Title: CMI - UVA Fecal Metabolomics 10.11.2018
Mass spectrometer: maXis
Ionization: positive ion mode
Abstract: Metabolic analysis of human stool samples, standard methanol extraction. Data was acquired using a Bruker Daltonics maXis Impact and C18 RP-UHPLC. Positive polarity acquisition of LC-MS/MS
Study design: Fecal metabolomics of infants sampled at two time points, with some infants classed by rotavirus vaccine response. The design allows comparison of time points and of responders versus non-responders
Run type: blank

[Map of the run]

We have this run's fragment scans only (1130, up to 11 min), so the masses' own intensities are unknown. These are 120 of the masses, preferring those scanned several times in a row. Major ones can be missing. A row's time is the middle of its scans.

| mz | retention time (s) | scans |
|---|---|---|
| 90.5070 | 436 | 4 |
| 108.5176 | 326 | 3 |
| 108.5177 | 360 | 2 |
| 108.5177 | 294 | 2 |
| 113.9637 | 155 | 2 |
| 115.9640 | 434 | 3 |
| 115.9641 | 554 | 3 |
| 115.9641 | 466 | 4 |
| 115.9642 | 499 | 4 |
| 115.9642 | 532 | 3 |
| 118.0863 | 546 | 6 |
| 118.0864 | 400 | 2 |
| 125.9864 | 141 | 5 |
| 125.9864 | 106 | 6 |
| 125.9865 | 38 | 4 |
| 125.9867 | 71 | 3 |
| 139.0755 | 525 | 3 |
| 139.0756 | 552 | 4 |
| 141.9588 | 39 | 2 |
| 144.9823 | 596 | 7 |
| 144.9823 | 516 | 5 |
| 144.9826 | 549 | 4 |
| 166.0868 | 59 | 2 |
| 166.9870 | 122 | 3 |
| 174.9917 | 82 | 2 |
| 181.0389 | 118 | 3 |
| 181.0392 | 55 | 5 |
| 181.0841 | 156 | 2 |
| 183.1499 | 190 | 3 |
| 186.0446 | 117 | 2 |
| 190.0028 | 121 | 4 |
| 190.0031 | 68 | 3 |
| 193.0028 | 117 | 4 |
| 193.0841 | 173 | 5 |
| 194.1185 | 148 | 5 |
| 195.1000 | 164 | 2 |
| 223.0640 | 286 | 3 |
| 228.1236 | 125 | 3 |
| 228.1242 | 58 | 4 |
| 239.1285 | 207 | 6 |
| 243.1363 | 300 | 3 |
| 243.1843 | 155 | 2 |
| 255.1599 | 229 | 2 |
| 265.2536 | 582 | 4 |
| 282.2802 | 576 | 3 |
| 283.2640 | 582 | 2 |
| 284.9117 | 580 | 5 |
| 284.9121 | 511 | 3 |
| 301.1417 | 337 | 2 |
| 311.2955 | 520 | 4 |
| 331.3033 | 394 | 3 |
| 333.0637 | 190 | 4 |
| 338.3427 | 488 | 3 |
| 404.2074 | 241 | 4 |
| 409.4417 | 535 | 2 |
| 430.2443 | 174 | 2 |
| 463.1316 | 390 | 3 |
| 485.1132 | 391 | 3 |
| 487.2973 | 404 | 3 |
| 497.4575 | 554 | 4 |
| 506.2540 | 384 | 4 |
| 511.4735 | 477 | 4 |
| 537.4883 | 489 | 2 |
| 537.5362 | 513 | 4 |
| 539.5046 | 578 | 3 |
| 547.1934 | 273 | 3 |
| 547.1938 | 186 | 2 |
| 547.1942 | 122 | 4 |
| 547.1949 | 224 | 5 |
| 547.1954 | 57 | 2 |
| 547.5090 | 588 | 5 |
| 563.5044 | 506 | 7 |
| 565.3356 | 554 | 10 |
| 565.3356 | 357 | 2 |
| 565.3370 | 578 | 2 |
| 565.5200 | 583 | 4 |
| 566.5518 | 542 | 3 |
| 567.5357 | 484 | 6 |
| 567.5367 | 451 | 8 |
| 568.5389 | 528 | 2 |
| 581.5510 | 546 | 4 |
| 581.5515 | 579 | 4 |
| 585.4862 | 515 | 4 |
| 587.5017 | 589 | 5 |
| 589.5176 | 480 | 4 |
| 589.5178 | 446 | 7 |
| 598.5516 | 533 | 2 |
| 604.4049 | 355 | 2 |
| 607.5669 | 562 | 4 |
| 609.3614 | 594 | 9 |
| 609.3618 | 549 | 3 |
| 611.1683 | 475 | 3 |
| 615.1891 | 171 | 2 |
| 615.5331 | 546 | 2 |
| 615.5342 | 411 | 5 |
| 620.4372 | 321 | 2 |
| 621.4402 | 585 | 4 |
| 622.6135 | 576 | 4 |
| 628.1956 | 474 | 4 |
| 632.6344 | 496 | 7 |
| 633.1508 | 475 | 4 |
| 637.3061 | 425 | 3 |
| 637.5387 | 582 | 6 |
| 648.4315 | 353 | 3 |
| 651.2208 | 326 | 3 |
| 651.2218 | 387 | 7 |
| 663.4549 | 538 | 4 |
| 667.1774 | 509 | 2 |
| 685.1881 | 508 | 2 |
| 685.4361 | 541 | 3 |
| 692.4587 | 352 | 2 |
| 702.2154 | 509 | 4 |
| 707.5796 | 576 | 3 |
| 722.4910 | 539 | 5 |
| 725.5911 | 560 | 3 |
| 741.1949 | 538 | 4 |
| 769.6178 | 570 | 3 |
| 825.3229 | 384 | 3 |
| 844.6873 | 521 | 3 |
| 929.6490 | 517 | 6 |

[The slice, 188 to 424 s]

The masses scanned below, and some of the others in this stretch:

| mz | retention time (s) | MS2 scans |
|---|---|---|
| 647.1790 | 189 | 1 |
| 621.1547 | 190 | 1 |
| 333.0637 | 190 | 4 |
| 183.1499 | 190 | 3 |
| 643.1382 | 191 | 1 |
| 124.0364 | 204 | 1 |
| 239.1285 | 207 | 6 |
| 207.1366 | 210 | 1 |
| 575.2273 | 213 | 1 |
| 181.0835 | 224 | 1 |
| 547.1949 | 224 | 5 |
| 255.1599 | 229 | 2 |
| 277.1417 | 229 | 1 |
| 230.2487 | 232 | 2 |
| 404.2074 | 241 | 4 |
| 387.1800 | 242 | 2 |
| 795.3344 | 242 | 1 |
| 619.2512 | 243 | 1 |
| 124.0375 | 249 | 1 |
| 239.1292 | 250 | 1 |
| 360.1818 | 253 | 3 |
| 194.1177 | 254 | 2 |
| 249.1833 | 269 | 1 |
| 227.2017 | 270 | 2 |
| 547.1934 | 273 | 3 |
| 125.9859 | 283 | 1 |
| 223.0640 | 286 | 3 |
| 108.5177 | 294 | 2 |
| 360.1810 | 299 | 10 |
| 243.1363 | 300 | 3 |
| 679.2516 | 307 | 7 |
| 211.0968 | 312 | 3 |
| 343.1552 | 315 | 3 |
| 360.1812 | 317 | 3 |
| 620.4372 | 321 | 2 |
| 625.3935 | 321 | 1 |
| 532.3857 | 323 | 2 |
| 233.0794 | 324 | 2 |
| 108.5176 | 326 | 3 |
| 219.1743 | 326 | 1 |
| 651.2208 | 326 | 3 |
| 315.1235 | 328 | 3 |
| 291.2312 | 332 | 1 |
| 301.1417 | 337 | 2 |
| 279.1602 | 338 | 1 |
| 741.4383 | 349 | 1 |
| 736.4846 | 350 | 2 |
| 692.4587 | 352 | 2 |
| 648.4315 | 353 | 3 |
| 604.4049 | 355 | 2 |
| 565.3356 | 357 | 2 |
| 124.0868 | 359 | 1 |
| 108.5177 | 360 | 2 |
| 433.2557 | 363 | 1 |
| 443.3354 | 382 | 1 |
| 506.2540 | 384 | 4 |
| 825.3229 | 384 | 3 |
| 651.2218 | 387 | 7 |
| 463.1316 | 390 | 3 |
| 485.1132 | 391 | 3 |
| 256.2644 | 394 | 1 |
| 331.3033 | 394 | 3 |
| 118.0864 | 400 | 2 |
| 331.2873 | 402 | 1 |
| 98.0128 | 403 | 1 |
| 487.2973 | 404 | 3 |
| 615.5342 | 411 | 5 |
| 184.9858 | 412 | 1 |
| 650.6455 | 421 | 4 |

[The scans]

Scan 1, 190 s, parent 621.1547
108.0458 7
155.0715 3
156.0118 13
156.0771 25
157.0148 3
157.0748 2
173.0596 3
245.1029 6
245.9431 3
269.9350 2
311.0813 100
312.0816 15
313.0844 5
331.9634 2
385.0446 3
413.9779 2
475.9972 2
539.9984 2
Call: Composition C24H29N8O8S2+; not identified further. Class: Benzene and substituted derivatives.
Assigned peaks:
156.0118 C6H6NO2S+
156.0771 C6H10N3O2+

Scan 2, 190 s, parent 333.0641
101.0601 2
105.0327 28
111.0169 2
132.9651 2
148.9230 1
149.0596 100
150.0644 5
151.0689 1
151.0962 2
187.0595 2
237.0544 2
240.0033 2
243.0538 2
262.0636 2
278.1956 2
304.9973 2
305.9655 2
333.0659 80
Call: [M+Na]+ of C12H14N4O4S; probably Sulfadimethoxine, COc1cc(NS(=O)(=O)c2ccc(N)cc2)nc(OC)n1 or a near isomer. Class: Benzene and substituted derivatives. Another ion of the same compound would help confirm this.
Assigned peaks:
105.0327 C7H5O+
149.0596 C9H9O2+
333.0659 C12H14N4NaO4S+ (precursor)

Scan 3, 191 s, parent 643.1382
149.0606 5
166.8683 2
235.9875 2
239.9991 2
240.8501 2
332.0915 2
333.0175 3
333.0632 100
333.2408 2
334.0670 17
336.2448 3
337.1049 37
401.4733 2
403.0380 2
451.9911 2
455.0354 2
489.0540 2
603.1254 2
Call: Elutes with scan 2, and the two masses fit one molecule, C12H14N4O4S, as [M+Na]+ there and [2M+Na]+ here. The ion is then C24H28N8NaO8S2+.

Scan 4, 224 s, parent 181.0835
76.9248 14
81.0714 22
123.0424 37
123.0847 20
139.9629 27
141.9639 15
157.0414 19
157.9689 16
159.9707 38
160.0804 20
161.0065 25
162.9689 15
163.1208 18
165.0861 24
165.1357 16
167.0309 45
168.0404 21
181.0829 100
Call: Best ion formula, uncertain: C8H14NaO3+. The call may need more than this one scan. Some main peaks are unassigned, so the spectrum may be mixed.

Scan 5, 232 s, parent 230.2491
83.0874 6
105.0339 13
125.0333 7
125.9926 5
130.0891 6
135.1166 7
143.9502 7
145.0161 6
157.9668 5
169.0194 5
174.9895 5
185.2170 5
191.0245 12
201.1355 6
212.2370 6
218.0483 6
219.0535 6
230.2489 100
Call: Best ion formula, uncertain: C14H32NO+.

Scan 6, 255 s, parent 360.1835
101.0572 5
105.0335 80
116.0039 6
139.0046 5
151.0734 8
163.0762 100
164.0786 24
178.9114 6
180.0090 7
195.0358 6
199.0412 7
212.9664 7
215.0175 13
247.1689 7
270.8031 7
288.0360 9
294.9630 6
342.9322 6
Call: Composition C20H26NO5+; not identified further. This scan alone may not settle the call.
Assigned peaks:
105.0335 C7H5O+
163.0762 C10H11O2+
247.1689 C16H23O2+

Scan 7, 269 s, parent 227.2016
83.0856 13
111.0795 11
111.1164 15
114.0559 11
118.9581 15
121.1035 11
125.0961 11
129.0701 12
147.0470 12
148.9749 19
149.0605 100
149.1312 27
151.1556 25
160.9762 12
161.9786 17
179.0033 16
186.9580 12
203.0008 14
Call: Best ion formula, uncertain: C14H27O2+. Some main peaks are unassigned, so the spectrum may be mixed.

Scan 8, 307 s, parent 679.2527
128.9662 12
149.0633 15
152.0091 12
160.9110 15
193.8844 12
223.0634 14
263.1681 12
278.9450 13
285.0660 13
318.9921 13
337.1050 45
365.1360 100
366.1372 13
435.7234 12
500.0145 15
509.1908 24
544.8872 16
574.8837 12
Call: Best ion formula, uncertain: C38H40NaO10+. Another ion of the same compound would help confirm this. Some main peaks are unassigned, so the spectrum may be mixed.

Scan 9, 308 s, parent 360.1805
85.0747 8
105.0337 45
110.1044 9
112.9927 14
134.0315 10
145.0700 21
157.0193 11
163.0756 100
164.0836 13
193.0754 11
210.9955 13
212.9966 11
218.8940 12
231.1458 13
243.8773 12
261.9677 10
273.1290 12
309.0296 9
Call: Ion C20H26NO5+, likely [M+H]+ of C20H25NO5; structure open.
Assigned peaks:
105.0337 C7H5O+
163.0756 C10H11O2+
164.0836 C10H12O2+•

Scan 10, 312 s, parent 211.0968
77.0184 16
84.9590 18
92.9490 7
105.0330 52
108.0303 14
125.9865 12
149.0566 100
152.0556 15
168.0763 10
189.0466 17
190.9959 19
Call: Best ion formula, uncertain: C11H15O4+. Some main peaks are unassigned, so the spectrum may be mixed.

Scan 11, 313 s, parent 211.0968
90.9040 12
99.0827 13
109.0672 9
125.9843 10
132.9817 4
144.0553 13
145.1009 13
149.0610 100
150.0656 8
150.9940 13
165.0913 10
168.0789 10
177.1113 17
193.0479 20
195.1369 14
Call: Best ion formula, uncertain: C11H15O4+.

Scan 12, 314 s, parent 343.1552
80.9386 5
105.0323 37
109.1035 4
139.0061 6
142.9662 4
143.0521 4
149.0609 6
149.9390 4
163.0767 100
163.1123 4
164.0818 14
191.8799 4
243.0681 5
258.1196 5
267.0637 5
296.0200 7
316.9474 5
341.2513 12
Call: [M+H]+ of C20H22O5; a weak lead is Di(propylene glycol) dibenzoate, CC(COCC(C)OC(=O)c1ccccc1)OC(=O)c1ccccc1 or something close to it. This scan alone may not settle the call.
Possible structures for C20H22O5 [M+H]+ (probability):
Di(propylene glycol) dibenzoate, CC(COCC(C)OC(=O)c1ccccc1)OC(=O)c1ccccc1: 39%
2-(2-benzoyloxypropoxy)propyl benzoate, CC(COC(=O)c1ccccc1)OCC(C)OC(=O)c1ccccc1: 7%
3-(3-benzoyloxypropoxy)propyl benzoate, O=C(OCCCOCCCOC(=O)c1ccccc1)c1ccccc1: 6%
something else: 48%
Assigned peaks:
149.0609 C9H9O2+
163.0767 C10H11O2+
163.1123 C11H15O+

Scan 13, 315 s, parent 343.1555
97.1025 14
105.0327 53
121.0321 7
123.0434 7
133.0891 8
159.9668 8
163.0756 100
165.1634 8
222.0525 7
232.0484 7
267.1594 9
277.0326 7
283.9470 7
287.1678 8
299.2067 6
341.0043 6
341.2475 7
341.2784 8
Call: [M+H]+ of C20H22O5; probably Di(propylene glycol) dibenzoate, CC(COCC(C)OC(=O)c1ccccc1)OC(=O)c1ccccc1 or a near isomer. Class: Benzene and substituted derivatives.
Possible structures for C20H22O5 [M+H]+ (probability):
Di(propylene glycol) dibenzoate, CC(COCC(C)OC(=O)c1ccccc1)OC(=O)c1ccccc1: 43%
3-(3-benzoyloxypropoxy)propyl benzoate, O=C(OCCCOCCCOC(=O)c1ccccc1)c1ccccc1: 9%
2-(2-benzoyloxypropoxy)propyl benzoate, CC(COC(=O)c1ccccc1)OCC(C)OC(=O)c1ccccc1: 9%
something else: 39%
Assigned peaks:
97.1025 C7H13+
105.0327 C7H5O+
123.0434 C7H7O2+
163.0756 C10H11O2+

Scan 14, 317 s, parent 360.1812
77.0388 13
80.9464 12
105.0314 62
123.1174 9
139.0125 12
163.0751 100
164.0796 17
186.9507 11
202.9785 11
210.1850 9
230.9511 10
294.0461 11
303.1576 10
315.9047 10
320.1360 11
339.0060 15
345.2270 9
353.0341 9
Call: Composition C20H26NO5+; not identified further. Some main peaks are unassigned, so the spectrum may be mixed.

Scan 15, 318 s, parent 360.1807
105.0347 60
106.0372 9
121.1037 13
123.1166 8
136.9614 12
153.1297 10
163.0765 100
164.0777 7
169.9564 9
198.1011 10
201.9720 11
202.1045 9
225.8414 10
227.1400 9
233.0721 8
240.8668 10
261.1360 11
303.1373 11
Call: Best ion formula, uncertain: C20H26NO5+.
Assigned peaks:
105.0347 C7H5O+
123.1166 C9H15+
163.0765 C10H11O2+
261.1360 C15H19NO3+•

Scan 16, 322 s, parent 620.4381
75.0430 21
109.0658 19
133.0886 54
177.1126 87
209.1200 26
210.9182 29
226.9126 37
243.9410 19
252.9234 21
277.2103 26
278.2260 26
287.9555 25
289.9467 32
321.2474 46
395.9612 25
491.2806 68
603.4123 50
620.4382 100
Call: Best ion formula, uncertain: C32H62NO10+.

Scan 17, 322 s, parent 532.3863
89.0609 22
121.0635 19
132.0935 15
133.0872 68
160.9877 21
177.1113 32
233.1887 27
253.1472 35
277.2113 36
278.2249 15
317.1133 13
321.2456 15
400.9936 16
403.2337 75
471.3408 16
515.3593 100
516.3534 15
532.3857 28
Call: Best ion formula, uncertain: C28H54NO8+.
Assigned peaks:
132.0935 C10H12+•
233.1887 C16H25O+
253.1472 C17H19NO+•
278.2249 C18H30O2+•
403.2337 C20H35O8+
515.3593 C28H51O8+ (loss of NH3)
516.3534 C27H50NO8+ (loss of CH4)
532.3857 C28H54NO8+ (precursor)

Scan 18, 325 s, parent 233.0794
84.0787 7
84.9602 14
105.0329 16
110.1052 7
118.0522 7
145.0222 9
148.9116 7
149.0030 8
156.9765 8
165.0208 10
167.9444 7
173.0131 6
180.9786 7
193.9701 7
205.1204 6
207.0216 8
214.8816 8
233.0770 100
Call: Best ion formula, uncertain: C11H14NaO4+. This scan alone may not settle the call.

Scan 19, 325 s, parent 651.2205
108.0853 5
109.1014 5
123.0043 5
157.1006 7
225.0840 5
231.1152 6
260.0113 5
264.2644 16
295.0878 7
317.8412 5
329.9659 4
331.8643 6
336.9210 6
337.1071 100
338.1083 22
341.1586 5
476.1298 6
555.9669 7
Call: Best ion formula, uncertain: C36H36NaO10+. This scan alone may not settle the call.
Assigned peaks:
109.1014 C8H13+
123.0043 C4H4NaO3+
157.1006 C12H13+

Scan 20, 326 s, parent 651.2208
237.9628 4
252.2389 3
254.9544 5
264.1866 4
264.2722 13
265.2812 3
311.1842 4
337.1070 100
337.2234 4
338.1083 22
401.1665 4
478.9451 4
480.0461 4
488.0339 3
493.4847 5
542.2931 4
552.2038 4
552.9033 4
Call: Best ion formula, uncertain: C36H36NaO10+.

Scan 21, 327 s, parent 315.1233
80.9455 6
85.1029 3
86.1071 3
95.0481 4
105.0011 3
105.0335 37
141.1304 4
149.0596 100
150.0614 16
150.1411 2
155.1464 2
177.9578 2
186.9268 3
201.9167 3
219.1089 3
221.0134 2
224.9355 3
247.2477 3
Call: [M+H]+ of C18H18O5; a weak lead is Diethylene glycol dibenzoate, O=C(OCCOCCOC(=O)c1ccccc1)c1ccccc1 or something close to it. This scan alone may not settle the call.
Possible structures for C18H18O5 [M+H]+ (probability):
Diethylene glycol dibenzoate, O=C(OCCOCCOC(=O)c1ccccc1)c1ccccc1: 39%
something else: 61%
Assigned peaks:
105.0335 C7H5O+
149.0596 C9H9O2+

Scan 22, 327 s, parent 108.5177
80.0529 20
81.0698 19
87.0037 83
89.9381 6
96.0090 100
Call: Unknown.

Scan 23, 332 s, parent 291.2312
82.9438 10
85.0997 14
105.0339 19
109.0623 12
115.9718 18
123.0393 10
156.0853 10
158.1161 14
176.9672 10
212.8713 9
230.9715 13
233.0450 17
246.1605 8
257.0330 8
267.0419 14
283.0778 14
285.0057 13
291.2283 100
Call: Best ion formula, uncertain: C17H32NaO2+. Another ion of the same compound would help confirm this.

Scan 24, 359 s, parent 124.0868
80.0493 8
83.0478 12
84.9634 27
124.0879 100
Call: Ion C6H10N3+, likely [M+H]+ of C6H9N3; structure open.

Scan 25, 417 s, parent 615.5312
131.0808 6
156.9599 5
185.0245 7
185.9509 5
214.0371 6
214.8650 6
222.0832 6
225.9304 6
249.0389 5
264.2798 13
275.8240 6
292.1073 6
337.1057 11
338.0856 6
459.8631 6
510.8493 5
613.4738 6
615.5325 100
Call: Best ion formula, uncertain: C38H72NaO4+. Another ion of the same compound would help confirm this.

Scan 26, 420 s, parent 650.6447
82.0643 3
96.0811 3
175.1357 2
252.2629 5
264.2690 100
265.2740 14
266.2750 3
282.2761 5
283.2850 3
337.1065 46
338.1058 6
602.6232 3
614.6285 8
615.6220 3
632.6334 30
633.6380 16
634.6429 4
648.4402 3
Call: Ion C42H84NO3+, likely [M+H]+ of C42H83NO3; structure open. Class: Sphingolipids.
Assigned peaks:
264.2690 C18H34N+
614.6285 C42H80NO+ (loss of 2 H2O)
632.6334 C42H82NO2+ (loss of H2O)

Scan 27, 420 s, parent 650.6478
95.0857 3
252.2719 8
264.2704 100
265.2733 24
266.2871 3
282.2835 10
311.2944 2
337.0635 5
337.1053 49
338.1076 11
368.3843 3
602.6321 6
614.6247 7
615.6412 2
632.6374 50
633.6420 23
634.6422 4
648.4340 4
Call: Ion C42H84NO3+, likely [M+H]+ of C42H83NO3; structure open. Class: Sphingolipids.
Assigned peaks:
264.2704 C18H34N+
614.6247 C42H80NO+ (loss of 2 H2O)
632.6374 C42H82NO2+ (loss of H2O)

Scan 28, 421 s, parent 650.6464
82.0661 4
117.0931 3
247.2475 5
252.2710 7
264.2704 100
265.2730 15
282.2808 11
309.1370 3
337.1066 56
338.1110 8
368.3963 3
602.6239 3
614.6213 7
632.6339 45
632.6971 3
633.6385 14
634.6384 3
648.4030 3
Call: Lipid: Cer 18:1;O2/24:0 (C42H83NO3, [M+H]+). Double-bond positions are not determined.
Assigned peaks:
264.2704 C18H34N+
282.2808 C18H36NO+
614.6213 C42H80NO+ (loss of 2 H2O)
632.6339 C42H82NO2+ (loss of H2O)

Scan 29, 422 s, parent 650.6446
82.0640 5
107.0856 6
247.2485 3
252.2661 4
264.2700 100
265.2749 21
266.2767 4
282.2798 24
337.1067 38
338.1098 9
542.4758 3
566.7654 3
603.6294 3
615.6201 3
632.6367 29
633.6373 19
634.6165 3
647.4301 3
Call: Fragments are those of a ceramide. Mass fits Cer 18:1;O2/24:0, C42H83NO3, as [M+H]+.
Assigned peaks:
82.0640 C5H8N+
107.0856 C8H11+
264.2700 C18H34N+
282.2798 C18H36NO+
632.6367 C42H82NO2+ (loss of H2O)

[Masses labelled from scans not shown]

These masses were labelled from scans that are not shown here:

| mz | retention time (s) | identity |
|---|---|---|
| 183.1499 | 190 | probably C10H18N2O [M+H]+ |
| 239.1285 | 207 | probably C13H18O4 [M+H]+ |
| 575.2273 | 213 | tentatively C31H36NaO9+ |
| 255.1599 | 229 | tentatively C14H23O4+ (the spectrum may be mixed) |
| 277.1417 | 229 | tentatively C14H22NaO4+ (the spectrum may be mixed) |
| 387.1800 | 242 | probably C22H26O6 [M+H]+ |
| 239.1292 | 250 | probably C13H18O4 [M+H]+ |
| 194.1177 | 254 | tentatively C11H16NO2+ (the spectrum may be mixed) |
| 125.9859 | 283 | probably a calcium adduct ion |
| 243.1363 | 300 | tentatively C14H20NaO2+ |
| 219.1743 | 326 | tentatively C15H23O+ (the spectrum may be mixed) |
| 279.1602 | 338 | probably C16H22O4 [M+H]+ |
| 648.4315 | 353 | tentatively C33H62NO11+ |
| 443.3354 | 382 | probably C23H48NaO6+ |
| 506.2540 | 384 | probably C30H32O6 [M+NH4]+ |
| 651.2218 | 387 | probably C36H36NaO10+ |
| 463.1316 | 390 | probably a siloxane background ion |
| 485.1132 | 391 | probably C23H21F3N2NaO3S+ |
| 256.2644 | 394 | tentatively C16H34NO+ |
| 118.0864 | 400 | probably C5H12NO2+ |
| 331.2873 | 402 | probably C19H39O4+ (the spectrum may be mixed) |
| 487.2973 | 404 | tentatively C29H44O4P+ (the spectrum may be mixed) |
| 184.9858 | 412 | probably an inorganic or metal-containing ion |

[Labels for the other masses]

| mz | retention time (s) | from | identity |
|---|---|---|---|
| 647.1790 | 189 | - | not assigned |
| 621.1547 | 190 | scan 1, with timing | probably [2M+H]+ of the molecule that gives 333.0637 (likely Sulfadimethoxine or an isomer), often an added standard |
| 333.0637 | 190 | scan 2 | likely Sulfadimethoxine or an isomer, C12H14N4O4S [M+Na]+, often an added standard |
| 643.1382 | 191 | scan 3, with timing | probably [2M+Na]+ of the molecule that gives 333.0637 (likely Sulfadimethoxine or an isomer), often an added standard |
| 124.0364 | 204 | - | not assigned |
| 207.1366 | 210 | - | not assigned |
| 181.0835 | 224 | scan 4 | tentatively C8H14NaO3+ (the spectrum may be mixed) |
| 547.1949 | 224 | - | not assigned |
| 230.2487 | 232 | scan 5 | tentatively C14H32NO+ |
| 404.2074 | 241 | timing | probably [M+NH4]+ of the molecule that gives 387.1800 (C22H26O6) |
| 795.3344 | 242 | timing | probably [2M+Na]+ of the molecule that gives 387.1800 (C22H26O6) |
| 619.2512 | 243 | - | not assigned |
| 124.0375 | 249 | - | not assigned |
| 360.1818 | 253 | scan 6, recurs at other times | probably C20H26NO5+ (perhaps background, or a peak's tail) |
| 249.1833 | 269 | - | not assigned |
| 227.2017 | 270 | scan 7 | tentatively C14H27O2+ (the spectrum may be mixed) |
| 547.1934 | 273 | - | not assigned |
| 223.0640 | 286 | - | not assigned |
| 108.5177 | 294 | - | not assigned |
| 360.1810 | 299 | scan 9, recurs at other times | probably C20H25NO5 [M+H]+ (perhaps background, or a peak's tail) |
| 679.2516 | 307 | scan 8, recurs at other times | tentatively C38H40NaO10+ (the spectrum may be mixed) (perhaps background, or a peak's tail) |
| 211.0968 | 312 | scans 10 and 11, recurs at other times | tentatively C11H15O4+ (the spectrum may be mixed) (perhaps background, or a peak's tail) |
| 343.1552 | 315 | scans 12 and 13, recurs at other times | likely Di(propylene glycol) dibenzoate or an isomer, C20H22O5 [M+H]+, usually a lab contaminant (perhaps background, or a peak's tail) |
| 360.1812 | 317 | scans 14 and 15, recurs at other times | probably C20H26NO5+ (the spectrum may be mixed) (perhaps background, or a peak's tail) |
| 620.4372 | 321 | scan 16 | tentatively C32H62NO10+ |
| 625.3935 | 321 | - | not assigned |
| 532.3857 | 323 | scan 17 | tentatively C28H54NO8+ |
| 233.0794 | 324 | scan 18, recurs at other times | tentatively C11H14NaO4+ (perhaps background, or a peak's tail) |
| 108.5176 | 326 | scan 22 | not assigned |
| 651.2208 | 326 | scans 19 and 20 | tentatively C36H36NaO10+ |
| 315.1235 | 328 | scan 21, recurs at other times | tentatively Diethylene glycol dibenzoate or an isomer, C18H18O5 [M+H]+, usually a lab contaminant (perhaps background, or a peak's tail) |
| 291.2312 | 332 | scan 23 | tentatively C17H32NaO2+ |
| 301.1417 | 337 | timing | probably [M+Na]+ of the molecule that gives 279.1602 (C16H22O4) |
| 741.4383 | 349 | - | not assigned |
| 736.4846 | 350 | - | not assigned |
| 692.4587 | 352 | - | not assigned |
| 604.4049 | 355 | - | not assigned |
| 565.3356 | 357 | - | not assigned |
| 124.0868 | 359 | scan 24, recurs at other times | probably C6H9N3 [M+H]+ (perhaps background, or a peak's tail) |
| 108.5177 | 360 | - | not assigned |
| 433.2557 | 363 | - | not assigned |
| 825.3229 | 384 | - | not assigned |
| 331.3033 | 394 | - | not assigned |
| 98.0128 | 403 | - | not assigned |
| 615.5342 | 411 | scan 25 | tentatively C38H72NaO4+ |
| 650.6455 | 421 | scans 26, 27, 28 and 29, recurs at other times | Cer 18:1;O2/24:0, C42H83NO3 [M+H]+ (perhaps background, or a peak's tail) |

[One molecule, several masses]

- At 190 s, 3 masses probably come from one molecule, likely Sulfadimethoxine or an isomer (C12H14N4O4S), often an added standard: 333.0637 [M+Na]+, 621.1547 [2M+H]+ and 643.1382 [2M+Na]+.
- At 242 s, 3 masses probably come from one molecule, C22H26O6: 387.1800 [M+H]+, 404.2074 [M+NH4]+ and 795.3344 [2M+Na]+.
- At 338 s, 2 masses probably come from one molecule, C16H22O4: 279.1602 [M+H]+ and 301.1417 [M+Na]+.